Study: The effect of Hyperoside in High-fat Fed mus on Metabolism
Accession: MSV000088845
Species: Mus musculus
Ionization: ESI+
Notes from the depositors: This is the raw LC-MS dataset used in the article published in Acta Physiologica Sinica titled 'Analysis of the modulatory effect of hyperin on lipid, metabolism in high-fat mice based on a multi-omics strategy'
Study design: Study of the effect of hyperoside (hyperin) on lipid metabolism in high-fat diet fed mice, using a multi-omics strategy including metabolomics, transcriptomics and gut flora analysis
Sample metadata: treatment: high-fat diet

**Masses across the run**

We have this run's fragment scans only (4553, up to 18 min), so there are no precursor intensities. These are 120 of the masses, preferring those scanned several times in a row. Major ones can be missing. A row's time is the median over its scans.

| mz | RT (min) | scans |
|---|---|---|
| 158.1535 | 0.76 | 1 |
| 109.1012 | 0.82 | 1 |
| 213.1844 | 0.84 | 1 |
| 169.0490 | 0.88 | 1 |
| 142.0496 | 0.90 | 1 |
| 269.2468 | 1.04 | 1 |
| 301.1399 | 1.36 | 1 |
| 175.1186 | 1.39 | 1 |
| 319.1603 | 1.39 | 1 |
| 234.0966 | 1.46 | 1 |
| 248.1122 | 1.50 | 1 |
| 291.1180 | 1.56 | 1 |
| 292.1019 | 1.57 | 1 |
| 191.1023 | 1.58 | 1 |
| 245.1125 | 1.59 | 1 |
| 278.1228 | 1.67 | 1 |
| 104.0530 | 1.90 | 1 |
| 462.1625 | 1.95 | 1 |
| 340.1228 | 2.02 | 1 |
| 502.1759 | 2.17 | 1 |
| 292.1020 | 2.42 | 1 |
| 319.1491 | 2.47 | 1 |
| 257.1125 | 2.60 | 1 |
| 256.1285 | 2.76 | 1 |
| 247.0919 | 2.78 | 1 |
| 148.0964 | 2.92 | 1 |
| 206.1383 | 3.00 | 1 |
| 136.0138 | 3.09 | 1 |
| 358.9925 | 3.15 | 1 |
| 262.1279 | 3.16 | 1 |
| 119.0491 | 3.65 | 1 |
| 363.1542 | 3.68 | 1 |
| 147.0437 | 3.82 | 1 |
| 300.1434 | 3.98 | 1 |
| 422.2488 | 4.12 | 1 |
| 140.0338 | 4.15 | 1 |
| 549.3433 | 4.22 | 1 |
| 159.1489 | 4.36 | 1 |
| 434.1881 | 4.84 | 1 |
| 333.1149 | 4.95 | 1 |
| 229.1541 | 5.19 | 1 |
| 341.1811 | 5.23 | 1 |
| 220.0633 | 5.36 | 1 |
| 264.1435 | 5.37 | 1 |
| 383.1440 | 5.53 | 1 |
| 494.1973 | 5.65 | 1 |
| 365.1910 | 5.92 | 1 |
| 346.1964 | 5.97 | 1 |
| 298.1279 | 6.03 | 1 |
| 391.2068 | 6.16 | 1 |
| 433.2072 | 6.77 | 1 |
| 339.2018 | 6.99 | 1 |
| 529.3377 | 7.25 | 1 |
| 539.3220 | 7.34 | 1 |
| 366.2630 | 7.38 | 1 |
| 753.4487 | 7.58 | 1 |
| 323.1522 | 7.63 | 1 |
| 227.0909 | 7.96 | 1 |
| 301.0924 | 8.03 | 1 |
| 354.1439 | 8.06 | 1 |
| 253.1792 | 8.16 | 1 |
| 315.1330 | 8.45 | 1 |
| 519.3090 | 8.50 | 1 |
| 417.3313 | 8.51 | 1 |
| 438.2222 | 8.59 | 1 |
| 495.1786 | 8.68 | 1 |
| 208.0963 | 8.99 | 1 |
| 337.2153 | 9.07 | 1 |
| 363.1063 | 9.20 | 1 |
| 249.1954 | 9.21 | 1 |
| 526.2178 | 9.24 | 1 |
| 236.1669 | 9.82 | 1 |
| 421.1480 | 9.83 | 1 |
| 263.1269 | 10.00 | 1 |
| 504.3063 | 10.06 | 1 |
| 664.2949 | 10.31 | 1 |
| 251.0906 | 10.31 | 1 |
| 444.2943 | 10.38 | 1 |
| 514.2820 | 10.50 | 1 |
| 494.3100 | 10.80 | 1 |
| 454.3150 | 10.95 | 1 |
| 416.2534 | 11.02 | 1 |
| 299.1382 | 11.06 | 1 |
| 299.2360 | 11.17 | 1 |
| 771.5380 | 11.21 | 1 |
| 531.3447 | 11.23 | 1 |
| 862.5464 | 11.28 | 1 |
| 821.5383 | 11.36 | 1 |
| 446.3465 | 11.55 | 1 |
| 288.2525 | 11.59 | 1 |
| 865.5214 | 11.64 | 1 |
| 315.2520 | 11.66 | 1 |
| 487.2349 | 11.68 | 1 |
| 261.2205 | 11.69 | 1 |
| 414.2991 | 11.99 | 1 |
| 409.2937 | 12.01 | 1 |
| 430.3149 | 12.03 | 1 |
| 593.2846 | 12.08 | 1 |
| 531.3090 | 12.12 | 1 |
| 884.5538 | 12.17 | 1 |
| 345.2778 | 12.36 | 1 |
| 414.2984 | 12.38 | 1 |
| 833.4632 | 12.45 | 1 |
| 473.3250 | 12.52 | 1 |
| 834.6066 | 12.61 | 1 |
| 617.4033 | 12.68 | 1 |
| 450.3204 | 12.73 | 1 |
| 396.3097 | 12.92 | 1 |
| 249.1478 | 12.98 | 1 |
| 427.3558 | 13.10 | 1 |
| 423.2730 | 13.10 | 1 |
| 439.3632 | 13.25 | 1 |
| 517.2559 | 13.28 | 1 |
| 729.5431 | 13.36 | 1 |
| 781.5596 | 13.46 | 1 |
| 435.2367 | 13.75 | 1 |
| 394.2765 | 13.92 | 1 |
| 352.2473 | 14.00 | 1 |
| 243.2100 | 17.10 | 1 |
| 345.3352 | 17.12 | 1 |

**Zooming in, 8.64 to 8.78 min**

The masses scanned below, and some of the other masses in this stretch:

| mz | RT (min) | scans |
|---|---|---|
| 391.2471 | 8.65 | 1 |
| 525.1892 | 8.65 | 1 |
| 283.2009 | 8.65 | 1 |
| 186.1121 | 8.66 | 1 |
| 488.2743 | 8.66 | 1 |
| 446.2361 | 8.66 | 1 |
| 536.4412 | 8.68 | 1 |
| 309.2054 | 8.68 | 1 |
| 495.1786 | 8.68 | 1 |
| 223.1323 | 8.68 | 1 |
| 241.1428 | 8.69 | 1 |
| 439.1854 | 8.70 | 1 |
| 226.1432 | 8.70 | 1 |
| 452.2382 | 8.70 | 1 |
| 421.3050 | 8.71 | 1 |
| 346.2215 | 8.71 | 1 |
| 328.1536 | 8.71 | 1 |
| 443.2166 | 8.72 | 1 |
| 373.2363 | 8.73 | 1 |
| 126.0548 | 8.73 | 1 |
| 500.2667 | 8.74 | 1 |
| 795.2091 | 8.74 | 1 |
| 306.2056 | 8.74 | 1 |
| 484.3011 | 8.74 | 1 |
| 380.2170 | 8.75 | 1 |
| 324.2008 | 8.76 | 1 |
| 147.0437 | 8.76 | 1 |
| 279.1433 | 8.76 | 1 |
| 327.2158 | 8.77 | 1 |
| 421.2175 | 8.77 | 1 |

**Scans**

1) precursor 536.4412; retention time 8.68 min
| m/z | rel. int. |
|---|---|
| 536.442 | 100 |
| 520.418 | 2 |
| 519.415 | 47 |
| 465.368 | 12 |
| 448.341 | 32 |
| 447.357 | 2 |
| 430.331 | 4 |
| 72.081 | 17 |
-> Ion C31H58N3O4+, likely [M+H]+ of C31H57N3O4; structure open. Class: Steroids and steroid derivatives.
Candidates for C31H57N3O4 [M+H]+, with the chance of each: CC(CCC(=O)NCCCNCCCCN)C1CCC2C3C(O)C(O)C4CC(O)CCC4(C)C3CCC12C (in silico): 0.16; Spermidine-CA, CC(CCC(=O)NCCCNCCCCN)C1CCC2C3C(O)CC4CC(O)CCC4(C)C3CC(O)C12C (in silico): 0.03; not listed: 0.81
Peak formulas, by exact mass: 72.081 = C4H10N+; 447.357 = C27H47N2O3+ loss of C4H11NO; 448.341 = C27H46NO4+ loss of C4H12N2; 465.368 = C27H49N2O4+ loss of C4H9N; 519.415 = C31H55N2O4+ loss of NH3; 536.442 = precursor

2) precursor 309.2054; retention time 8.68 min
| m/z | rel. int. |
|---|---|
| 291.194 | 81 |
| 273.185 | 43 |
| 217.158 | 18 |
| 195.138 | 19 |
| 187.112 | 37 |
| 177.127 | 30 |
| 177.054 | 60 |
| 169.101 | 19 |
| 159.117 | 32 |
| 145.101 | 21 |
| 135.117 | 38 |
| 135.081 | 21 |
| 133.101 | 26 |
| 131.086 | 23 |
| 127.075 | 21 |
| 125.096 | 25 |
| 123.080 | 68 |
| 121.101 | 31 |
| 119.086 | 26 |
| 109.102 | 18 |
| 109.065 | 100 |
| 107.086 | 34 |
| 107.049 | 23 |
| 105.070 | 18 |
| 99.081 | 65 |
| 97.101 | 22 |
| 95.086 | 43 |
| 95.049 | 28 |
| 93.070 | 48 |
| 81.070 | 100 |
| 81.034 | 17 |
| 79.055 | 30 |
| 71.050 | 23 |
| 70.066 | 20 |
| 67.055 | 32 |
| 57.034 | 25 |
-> Losses from the precursor: 2 H2O to 273.185. By mass alone: 159.117 C12H15+, 145.101 C11H13+, 135.117 C10H15+, 135.081 C9H11O+, 133.101 C10H13+, 131.086 C10H11+, 127.075 C7H11O2+, 125.096 C8H13O+, 123.080 C8H11O+, 121.101 C9H13+, 119.086 C9H11+, 109.102 C8H13+, 109.065 C7H9O+, 107.086 C8H11+, 107.049 C7H7O+, 105.070 C8H9+, 99.081 C6H11O+, 97.101 C7H13+, 95.086 C7H11+, 95.049 C6H7O+, 93.070 C7H9+, 81.070 C6H9+, 81.034 C5H5O+, 79.055 C6H7+.

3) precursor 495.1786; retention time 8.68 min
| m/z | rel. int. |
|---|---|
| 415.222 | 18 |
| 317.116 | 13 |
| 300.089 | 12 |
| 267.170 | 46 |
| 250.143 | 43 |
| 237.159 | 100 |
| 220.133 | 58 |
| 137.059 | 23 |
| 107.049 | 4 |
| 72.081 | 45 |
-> Losses from the precursor: SO3 to 415.222. Tentative formulas, best first: C23H31N2O8S+ 0.60. If C23H31N2O8S+: assigned product ions: 415.222 C23H31N2O5+, 317.116 C13H21N2O5S+, 300.089 C13H18NO5S+, 267.170 C14H23N2O3+, 250.143 C14H20NO3+, 237.159 C13H21N2O2+, 220.133 C13H18NO2+, 137.059 C8H9O2+, 107.049 C7H7O+, 72.081 C4H10N+.

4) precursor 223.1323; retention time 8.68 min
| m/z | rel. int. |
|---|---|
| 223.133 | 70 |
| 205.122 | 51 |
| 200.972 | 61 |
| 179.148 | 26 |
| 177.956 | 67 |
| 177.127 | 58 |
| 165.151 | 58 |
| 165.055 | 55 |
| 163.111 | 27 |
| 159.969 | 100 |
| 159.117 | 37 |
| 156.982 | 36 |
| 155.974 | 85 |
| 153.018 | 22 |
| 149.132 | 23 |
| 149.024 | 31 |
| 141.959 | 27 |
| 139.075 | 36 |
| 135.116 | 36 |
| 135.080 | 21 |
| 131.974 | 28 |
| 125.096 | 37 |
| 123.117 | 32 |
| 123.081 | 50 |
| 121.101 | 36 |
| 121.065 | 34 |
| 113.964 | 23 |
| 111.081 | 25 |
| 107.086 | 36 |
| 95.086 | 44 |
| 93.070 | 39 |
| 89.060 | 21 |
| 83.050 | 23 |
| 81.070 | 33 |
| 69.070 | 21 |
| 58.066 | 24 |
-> Ion formula C13H19O3+; adduct and structure open.
Peak formulas, by exact mass: 69.070 = C5H9+; 81.070 = C6H9+; 83.050 = C5H7O+; 93.070 = C7H9+; 95.086 = C7H11+; 107.086 = C8H11+; 111.081 = C7H11O+; 121.065 = C8H9O+; 121.101 = C9H13+; 123.081 = C8H11O+; 123.117 = C9H15+; 125.096 = C8H13O+ loss of C5H6O2; 135.080 = C9H11O+ loss of C4H8O2; 135.116 = C10H15+ loss of C3H4O3; 139.075 = C8H11O2+ loss of C5H8O; 149.132 = C11H17+ loss of C2H2O3; 159.117 = C12H15+ loss of CH2O2 + H2O; 163.111 = C11H15O+ loss of C2H4O2; 165.055 = C9H9O3+ loss of C4H10; 177.127 = C12H17O+ loss of CH2O2; 205.122 = C13H17O2+ loss of H2O; 223.133 = precursor

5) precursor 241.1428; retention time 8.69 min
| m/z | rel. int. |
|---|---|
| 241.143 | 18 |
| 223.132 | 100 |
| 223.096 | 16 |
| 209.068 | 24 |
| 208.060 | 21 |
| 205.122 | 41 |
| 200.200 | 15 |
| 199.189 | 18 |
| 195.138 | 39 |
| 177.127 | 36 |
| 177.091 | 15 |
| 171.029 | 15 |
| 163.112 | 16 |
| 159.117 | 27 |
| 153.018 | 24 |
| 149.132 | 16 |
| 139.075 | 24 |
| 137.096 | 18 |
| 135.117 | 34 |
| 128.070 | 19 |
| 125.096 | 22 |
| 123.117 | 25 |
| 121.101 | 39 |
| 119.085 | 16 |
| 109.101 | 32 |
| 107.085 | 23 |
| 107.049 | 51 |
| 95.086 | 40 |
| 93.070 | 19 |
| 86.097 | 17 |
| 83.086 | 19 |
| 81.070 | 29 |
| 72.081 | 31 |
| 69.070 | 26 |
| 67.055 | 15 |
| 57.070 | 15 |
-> Losses from the precursor: H2O to 223.132, 2 H2O to 205.122, CH2O2 to 195.138, C6H10O4 to 95.086. By mass alone: 163.112 C11H15O+, 149.132 C11H17+, 137.096 C9H13O+, 135.117 C10H15+, 125.096 C8H13O+, 123.117 C9H15+, 121.101 C9H13+, 119.085 C9H11+, 109.101 C8H13+, 107.085 C8H11+, 107.049 C7H7O+, 95.086 C7H11+, 93.070 C7H9+, 86.097 C5H12N+, 83.086 C6H11+, 81.070 C6H9+.

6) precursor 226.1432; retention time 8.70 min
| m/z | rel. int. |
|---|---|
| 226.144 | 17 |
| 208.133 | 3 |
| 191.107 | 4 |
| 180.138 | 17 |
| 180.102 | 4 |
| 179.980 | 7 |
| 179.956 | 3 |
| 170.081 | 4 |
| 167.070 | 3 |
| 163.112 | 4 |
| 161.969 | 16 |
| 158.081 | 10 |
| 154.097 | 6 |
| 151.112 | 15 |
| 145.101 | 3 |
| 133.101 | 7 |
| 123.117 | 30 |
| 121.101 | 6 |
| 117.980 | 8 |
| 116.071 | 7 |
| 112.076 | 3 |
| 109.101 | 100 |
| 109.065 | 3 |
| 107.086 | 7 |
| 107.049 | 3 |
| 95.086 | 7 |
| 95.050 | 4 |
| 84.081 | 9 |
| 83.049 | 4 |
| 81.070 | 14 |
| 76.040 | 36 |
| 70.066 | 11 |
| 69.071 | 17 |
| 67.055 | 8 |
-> Ion formula C12H20NO3+; adduct and structure open. Class: Carboxylic acids and derivatives.
Peak formulas, by exact mass: 67.055 = C5H7+; 69.071 = C5H9+; 70.066 = C4H8N+; 76.040 = C2H6NO2+; 81.070 = C6H9+; 84.081 = C5H10N+; 95.050 = C6H7O+; 95.086 = C7H11+; 107.086 = C8H11+; 109.101 = C8H13+; 116.071 = C5H10NO2+; 121.101 = C9H13+; 123.117 = C9H15+; 133.101 = C10H13+ loss of C2H7NO3; 151.112 = C10H15O+ loss of C2H5NO2; 158.081 = C7H12NO3+ loss of C5H8; 180.138 = C11H18NO+ loss of CH2O2; 191.107 = C12H15O2+ loss of H2O + NH3; 226.144 = precursor

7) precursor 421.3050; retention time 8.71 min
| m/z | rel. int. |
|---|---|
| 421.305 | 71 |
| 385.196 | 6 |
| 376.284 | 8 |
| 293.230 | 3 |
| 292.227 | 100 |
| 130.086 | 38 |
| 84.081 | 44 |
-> Tentative composition C24H41N2O4+.
Peak formulas, by exact mass: 84.081 = C5H10N+; 130.086 = C6H12NO2+; 292.227 = C18H30NO2+; 376.284 = C23H38NO3+ loss of CH3NO; 421.305 = precursor

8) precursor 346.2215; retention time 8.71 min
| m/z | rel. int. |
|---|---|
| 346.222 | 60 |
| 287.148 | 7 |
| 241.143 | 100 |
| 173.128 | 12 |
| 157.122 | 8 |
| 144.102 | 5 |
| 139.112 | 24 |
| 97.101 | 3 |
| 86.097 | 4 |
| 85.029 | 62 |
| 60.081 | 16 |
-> Level 3: CAR 10:1;O2 | C17H31NO6 | [M+H]+.
Peak formulas, by exact mass: 60.081 = C3H10N+; 85.029 = C4H5O2+; 139.112 = C9H15O+; 144.102 = C7H14NO2+; 157.122 = C9H17O2+; 241.143 = C13H21O4+; 287.148 = C14H23O6+ loss of C3H9N; 346.222 = precursor

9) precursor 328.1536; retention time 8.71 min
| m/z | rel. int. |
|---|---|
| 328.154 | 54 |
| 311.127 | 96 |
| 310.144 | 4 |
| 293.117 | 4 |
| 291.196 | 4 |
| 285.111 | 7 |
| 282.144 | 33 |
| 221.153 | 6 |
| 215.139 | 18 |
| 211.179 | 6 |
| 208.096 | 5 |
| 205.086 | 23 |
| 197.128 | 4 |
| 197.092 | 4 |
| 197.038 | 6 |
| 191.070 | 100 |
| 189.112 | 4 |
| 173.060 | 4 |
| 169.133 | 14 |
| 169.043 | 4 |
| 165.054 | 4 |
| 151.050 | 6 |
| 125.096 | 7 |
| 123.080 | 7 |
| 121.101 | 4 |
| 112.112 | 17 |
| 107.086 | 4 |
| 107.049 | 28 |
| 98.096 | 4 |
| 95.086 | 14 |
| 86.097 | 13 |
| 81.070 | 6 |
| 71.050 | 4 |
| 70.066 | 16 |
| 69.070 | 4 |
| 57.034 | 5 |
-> Ion C19H22NO4+, likely [M+H]+ of C19H21NO4; structure open.
Peak formulas, by exact mass: 57.034 = C3H5O+; 69.070 = C5H9+; 70.066 = C4H8N+; 71.050 = C4H7O+; 81.070 = C6H9+; 86.097 = C5H12N+; 95.086 = C7H11+; 98.096 = C6H12N+; 107.049 = C7H7O+; 112.112 = C7H14N+; 123.080 = C8H11O+; 125.096 = C8H13O+; 165.054 = C9H9O3+; 189.112 = C9H17O4+; 191.070 = C11H11O3+; 205.086 = C12H13O3+; 208.096 = C11H14NO3+; 311.127 = C19H19O4+ loss of NH3; 328.154 = precursor

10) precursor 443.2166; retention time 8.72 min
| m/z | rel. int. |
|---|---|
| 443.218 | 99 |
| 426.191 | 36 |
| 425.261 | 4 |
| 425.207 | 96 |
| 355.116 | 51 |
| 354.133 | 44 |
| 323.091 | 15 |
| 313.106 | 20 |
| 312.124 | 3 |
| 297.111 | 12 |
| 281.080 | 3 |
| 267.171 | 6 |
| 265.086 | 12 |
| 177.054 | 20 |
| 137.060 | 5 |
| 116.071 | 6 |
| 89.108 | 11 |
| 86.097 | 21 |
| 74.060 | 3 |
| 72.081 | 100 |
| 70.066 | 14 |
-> Ion formula C24H31N2O6+; adduct and structure open.
Peak formulas, by exact mass: 70.066 = C4H8N+; 72.081 = C4H10N+; 86.097 = C5H12N+; 89.108 = C4H13N2+; 116.071 = C5H10NO2+; 137.060 = C8H9O2+; 177.054 = C10H9O3+; 265.086 = C17H13O3+; 267.171 = C14H23N2O3+; 297.111 = C18H17O4+; 354.133 = C20H20NO5+ loss of C4H11NO; 425.207 = C24H29N2O5+ loss of H2O; 426.191 = C24H28NO6+ loss of NH3; 443.218 = precursor

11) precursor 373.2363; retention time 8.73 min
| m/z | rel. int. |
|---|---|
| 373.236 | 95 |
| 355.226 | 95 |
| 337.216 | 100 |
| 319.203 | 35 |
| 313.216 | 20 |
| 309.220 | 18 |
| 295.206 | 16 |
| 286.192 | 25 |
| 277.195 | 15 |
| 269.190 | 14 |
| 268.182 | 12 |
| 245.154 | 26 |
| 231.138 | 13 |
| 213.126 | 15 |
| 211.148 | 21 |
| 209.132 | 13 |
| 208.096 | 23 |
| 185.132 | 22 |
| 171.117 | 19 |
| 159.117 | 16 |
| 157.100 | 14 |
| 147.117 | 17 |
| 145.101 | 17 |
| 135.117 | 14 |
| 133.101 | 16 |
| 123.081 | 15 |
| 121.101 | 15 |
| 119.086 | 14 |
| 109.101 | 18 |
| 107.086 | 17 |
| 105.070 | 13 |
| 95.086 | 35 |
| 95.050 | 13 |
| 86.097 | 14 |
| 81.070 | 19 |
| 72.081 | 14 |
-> Losses from the precursor: H2O to 355.226, 2 H2O to 337.216, C2H4O2 to 313.216. By mass alone: 171.117 C13H15+, 159.117 C12H15+, 147.117 C11H15+, 145.101 C11H13+, 135.117 C10H15+, 133.101 C10H13+, 123.081 C8H11O+, 121.101 C9H13+, 119.086 C9H11+, 109.101 C8H13+, 107.086 C8H11+, 105.070 C8H9+, 95.086 C7H11+, 95.050 C6H7O+, 86.097 C5H12N+, 81.070 C6H9+.

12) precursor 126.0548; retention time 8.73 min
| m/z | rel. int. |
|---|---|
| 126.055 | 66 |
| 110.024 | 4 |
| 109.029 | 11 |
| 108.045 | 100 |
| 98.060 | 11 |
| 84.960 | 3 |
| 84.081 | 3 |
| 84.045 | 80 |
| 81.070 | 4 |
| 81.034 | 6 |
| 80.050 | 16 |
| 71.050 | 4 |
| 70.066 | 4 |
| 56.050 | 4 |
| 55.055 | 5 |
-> Ion formula C6H8NO2+; adduct and structure open.
Peak formulas, by exact mass: 55.055 = C4H7+ loss of C2HNO2; 70.066 = C4H8N+ loss of C2O2; 80.050 = C5H6N+ loss of CH2O2; 81.034 = C5H5O+ loss of CH3NO; 84.045 = C4H6NO+ loss of C2H2O; 98.060 = C5H8NO+ loss of CO; 108.045 = C6H6NO+ loss of H2O; 109.029 = C6H5O2+ loss of NH3; 110.024 = C5H4NO2+ loss of CH4; 126.055 = precursor

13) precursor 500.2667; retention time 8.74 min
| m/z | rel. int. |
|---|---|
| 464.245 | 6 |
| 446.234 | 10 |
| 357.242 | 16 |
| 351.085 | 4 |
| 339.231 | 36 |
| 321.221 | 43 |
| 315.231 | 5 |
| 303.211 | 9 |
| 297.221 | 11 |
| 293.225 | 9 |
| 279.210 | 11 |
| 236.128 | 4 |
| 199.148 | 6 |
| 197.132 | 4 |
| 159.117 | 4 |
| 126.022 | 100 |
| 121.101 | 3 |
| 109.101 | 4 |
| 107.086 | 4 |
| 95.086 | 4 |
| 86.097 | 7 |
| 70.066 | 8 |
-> Ion C25H42NO7S+, likely [M+H]+ of C25H41NO7S; structure open. Class: Steroids and steroid derivatives.
Candidates for C25H41NO7S [M+H]+, with the chance of each: CC(CC(=O)NCCS(=O)(=O)O)C1CCC2C3C(=O)CC4CC(O)CCC4(C)C3CC(O)C12C (in silico): 0.19; not listed: 0.81
Peak formulas, by exact mass: 70.066 = C4H8N+; 86.097 = C5H12N+; 95.086 = C7H11+; 109.101 = C8H13+; 126.022 = C2H8NO3S+; 159.117 = C12H15+; 199.148 = C15H19+; 297.221 = C21H29O+; 303.211 = C23H27+; 315.231 = C21H31O2+; 321.221 = C23H29O+; 339.231 = C23H31O2+; 357.242 = C23H33O3+; 446.234 = C25H36NO4S+ loss of 3 H2O

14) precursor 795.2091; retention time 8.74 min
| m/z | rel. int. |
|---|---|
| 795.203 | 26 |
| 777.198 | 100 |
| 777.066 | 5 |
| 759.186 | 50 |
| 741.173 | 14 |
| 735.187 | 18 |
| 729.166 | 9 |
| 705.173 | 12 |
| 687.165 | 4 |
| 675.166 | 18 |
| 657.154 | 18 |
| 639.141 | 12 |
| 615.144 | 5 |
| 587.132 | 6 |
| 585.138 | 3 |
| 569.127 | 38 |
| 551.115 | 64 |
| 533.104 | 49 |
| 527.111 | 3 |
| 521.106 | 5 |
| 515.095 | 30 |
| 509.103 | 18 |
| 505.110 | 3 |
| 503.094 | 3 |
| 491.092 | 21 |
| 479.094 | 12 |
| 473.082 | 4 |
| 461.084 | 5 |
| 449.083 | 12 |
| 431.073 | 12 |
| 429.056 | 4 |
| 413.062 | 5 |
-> Ion C37H40NaO18+, likely [M+Na]+ of C37H40O18; structure open.
Peak formulas, by exact mass: 413.062 = C22H14NaO7+; 431.073 = C22H16NaO8+; 449.083 = C22H18NaO9+; 461.084 = C23H18NaO9+; 479.094 = C23H20NaO10+; 515.095 = C26H20NaO10+; 521.106 = C25H22NaO11+; 533.104 = C26H22NaO11+; 551.115 = C26H24NaO12+; 569.127 = C26H26NaO13+; 675.166 = C33H32NaO14+; 729.166 = C34H33O18+ loss of C3H7Na; 735.187 = C35H36NaO16+ loss of C2H4O2; 777.198 = C37H38NaO17+ loss of H2O; 795.203 = precursor

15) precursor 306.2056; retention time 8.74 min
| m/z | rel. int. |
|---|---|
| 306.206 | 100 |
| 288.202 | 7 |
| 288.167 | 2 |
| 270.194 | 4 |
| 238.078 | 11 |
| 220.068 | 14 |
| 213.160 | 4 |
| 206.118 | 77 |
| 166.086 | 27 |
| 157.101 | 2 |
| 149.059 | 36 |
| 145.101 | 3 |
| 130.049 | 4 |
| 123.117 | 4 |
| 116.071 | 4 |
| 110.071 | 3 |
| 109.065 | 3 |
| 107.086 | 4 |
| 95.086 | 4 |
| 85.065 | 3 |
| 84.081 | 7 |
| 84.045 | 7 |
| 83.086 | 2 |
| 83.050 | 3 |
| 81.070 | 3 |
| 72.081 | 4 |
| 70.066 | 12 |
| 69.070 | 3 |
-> Ion C18H28NO3+, likely [M+H]+ of C18H27NO3; structure open. Class: Benzene and substituted derivatives.
Candidates for C18H27NO3 [M+H]+, with the chance of each: CC1(C)CC(O)CC(C)(C)N1CCOC(=O)c1ccccc1 (in silico): 0.20; not listed: 0.80
Peak formulas, by exact mass: 70.066 = C4H8N+; 72.081 = C4H10N+; 81.070 = C6H9+; 84.045 = C4H6NO+; 84.081 = C5H10N+; 95.086 = C7H11+; 107.086 = C8H11+; 116.071 = C5H10NO2+; 123.117 = C9H15+; 130.049 = C5H8NO3+; 149.059 = C9H9O2+; 166.086 = C9H12NO2+; 206.118 = C12H16NO2+; 306.206 = precursor

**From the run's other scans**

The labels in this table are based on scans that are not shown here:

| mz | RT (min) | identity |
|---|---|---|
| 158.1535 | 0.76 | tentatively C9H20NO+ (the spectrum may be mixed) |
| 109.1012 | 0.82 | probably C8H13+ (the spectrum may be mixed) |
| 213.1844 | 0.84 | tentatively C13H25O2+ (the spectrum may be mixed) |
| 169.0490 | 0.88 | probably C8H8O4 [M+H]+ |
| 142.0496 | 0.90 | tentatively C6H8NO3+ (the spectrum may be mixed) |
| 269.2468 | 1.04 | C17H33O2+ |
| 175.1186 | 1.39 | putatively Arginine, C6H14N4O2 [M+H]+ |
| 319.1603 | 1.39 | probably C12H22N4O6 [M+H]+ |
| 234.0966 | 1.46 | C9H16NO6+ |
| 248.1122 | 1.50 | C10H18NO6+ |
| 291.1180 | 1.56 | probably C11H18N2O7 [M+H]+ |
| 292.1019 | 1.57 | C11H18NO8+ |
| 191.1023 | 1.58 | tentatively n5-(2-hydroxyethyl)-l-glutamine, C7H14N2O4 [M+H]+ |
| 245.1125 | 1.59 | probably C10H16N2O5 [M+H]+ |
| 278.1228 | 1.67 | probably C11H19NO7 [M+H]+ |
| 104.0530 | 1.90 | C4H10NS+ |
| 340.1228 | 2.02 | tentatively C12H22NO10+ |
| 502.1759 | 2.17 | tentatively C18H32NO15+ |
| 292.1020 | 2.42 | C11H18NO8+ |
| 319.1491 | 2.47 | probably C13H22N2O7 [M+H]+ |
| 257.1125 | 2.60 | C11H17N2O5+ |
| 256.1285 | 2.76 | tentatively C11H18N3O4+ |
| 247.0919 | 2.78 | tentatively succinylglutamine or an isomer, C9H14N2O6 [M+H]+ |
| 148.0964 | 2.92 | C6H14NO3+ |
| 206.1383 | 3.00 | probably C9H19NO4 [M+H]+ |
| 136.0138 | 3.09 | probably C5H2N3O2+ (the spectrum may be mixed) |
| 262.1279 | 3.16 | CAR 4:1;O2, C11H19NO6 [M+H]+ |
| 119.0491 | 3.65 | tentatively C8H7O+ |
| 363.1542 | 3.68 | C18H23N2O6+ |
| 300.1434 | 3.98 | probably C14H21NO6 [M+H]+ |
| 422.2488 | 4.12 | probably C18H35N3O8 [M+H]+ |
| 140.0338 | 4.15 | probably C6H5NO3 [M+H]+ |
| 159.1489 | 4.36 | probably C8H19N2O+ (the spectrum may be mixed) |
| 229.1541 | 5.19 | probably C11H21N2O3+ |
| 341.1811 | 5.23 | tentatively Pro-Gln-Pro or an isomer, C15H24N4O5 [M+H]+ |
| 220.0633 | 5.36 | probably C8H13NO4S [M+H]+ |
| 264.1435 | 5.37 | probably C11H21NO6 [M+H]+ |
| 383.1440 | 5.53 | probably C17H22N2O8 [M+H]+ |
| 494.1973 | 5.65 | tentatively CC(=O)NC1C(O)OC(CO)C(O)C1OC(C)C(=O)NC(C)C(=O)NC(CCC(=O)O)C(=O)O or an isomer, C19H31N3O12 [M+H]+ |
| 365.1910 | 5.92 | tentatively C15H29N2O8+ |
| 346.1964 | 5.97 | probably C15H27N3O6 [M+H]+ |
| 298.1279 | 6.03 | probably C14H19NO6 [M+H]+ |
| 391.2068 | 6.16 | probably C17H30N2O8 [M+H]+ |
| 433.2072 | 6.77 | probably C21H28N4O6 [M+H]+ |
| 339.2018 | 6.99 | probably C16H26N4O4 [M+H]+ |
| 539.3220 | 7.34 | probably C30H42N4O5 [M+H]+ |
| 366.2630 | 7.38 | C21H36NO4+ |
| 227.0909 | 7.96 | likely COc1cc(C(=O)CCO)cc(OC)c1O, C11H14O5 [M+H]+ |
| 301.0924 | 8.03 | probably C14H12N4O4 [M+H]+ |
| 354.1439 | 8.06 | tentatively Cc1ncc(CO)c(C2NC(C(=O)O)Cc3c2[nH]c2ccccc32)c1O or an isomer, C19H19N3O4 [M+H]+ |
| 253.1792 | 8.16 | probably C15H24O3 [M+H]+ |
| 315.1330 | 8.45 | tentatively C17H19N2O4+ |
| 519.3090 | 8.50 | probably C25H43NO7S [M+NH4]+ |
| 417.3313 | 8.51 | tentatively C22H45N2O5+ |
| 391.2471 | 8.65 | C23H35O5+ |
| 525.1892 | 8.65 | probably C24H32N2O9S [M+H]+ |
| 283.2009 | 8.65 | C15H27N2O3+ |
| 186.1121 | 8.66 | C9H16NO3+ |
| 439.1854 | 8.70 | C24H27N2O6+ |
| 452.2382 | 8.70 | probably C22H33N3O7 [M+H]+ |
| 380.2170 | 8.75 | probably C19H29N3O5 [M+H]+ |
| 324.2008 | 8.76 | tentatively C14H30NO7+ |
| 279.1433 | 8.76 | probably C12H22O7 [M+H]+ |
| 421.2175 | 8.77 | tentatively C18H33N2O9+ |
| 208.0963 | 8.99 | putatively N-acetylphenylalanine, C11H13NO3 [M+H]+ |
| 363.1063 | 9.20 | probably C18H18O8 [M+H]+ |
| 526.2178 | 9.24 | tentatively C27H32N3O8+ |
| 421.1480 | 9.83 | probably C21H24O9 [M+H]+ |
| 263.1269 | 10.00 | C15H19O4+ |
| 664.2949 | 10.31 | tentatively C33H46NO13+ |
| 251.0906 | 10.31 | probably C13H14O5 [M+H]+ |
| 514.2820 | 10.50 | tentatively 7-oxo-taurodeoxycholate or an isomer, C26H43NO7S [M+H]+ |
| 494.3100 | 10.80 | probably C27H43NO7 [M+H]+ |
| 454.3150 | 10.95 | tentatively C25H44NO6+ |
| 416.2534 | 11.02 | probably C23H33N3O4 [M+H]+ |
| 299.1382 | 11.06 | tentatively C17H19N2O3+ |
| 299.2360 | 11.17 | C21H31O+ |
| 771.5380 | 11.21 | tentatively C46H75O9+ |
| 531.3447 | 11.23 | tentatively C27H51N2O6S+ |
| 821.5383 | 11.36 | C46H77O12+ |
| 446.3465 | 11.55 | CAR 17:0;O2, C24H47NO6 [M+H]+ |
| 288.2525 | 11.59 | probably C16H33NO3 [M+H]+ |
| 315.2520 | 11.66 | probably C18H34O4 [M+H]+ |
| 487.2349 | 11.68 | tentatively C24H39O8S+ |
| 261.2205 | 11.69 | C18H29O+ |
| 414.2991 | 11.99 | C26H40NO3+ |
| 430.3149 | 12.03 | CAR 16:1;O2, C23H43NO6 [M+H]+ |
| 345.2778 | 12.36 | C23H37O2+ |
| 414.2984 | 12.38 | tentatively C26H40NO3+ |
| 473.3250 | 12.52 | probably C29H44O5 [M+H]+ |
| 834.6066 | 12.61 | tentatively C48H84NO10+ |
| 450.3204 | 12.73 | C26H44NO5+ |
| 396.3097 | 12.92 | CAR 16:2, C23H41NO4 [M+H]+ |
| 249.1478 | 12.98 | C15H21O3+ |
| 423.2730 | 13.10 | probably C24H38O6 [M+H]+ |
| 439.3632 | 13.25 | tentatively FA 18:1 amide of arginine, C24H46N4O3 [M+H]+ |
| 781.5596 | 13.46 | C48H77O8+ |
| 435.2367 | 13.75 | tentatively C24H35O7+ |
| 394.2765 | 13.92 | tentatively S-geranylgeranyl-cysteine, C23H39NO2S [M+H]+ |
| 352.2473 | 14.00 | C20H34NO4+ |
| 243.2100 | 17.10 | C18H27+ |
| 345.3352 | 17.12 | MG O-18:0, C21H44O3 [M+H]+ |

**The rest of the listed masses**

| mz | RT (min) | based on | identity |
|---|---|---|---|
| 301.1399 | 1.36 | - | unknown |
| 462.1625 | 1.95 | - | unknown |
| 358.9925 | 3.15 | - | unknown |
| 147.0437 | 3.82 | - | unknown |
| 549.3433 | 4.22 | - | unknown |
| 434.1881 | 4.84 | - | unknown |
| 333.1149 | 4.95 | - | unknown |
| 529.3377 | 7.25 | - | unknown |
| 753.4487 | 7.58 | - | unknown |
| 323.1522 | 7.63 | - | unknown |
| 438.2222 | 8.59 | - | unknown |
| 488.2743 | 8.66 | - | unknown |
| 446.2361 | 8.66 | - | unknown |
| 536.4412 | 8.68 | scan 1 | probably C31H57N3O4 [M+H]+ |
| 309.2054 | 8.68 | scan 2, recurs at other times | unknown (perhaps background, or a peak's tail) |
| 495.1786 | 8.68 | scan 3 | unknown |
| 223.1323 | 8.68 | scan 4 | C13H19O3+ |
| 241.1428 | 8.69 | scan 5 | unknown |
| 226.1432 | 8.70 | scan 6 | C12H20NO3+ |
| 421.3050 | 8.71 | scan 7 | tentatively C24H41N2O4+ |
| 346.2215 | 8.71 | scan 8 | CAR 10:1;O2, C17H31NO6 [M+H]+ |
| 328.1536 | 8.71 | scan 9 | probably C19H21NO4 [M+H]+ |
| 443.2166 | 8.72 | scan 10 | C24H31N2O6+ |
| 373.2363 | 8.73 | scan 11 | unknown |
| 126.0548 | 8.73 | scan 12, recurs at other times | C6H8NO2+ (perhaps background, or a peak's tail) |
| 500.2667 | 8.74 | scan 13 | probably C25H41NO7S [M+H]+ |
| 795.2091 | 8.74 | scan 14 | probably C37H40O18 [M+Na]+ |
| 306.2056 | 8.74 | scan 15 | probably C18H27NO3 [M+H]+ |
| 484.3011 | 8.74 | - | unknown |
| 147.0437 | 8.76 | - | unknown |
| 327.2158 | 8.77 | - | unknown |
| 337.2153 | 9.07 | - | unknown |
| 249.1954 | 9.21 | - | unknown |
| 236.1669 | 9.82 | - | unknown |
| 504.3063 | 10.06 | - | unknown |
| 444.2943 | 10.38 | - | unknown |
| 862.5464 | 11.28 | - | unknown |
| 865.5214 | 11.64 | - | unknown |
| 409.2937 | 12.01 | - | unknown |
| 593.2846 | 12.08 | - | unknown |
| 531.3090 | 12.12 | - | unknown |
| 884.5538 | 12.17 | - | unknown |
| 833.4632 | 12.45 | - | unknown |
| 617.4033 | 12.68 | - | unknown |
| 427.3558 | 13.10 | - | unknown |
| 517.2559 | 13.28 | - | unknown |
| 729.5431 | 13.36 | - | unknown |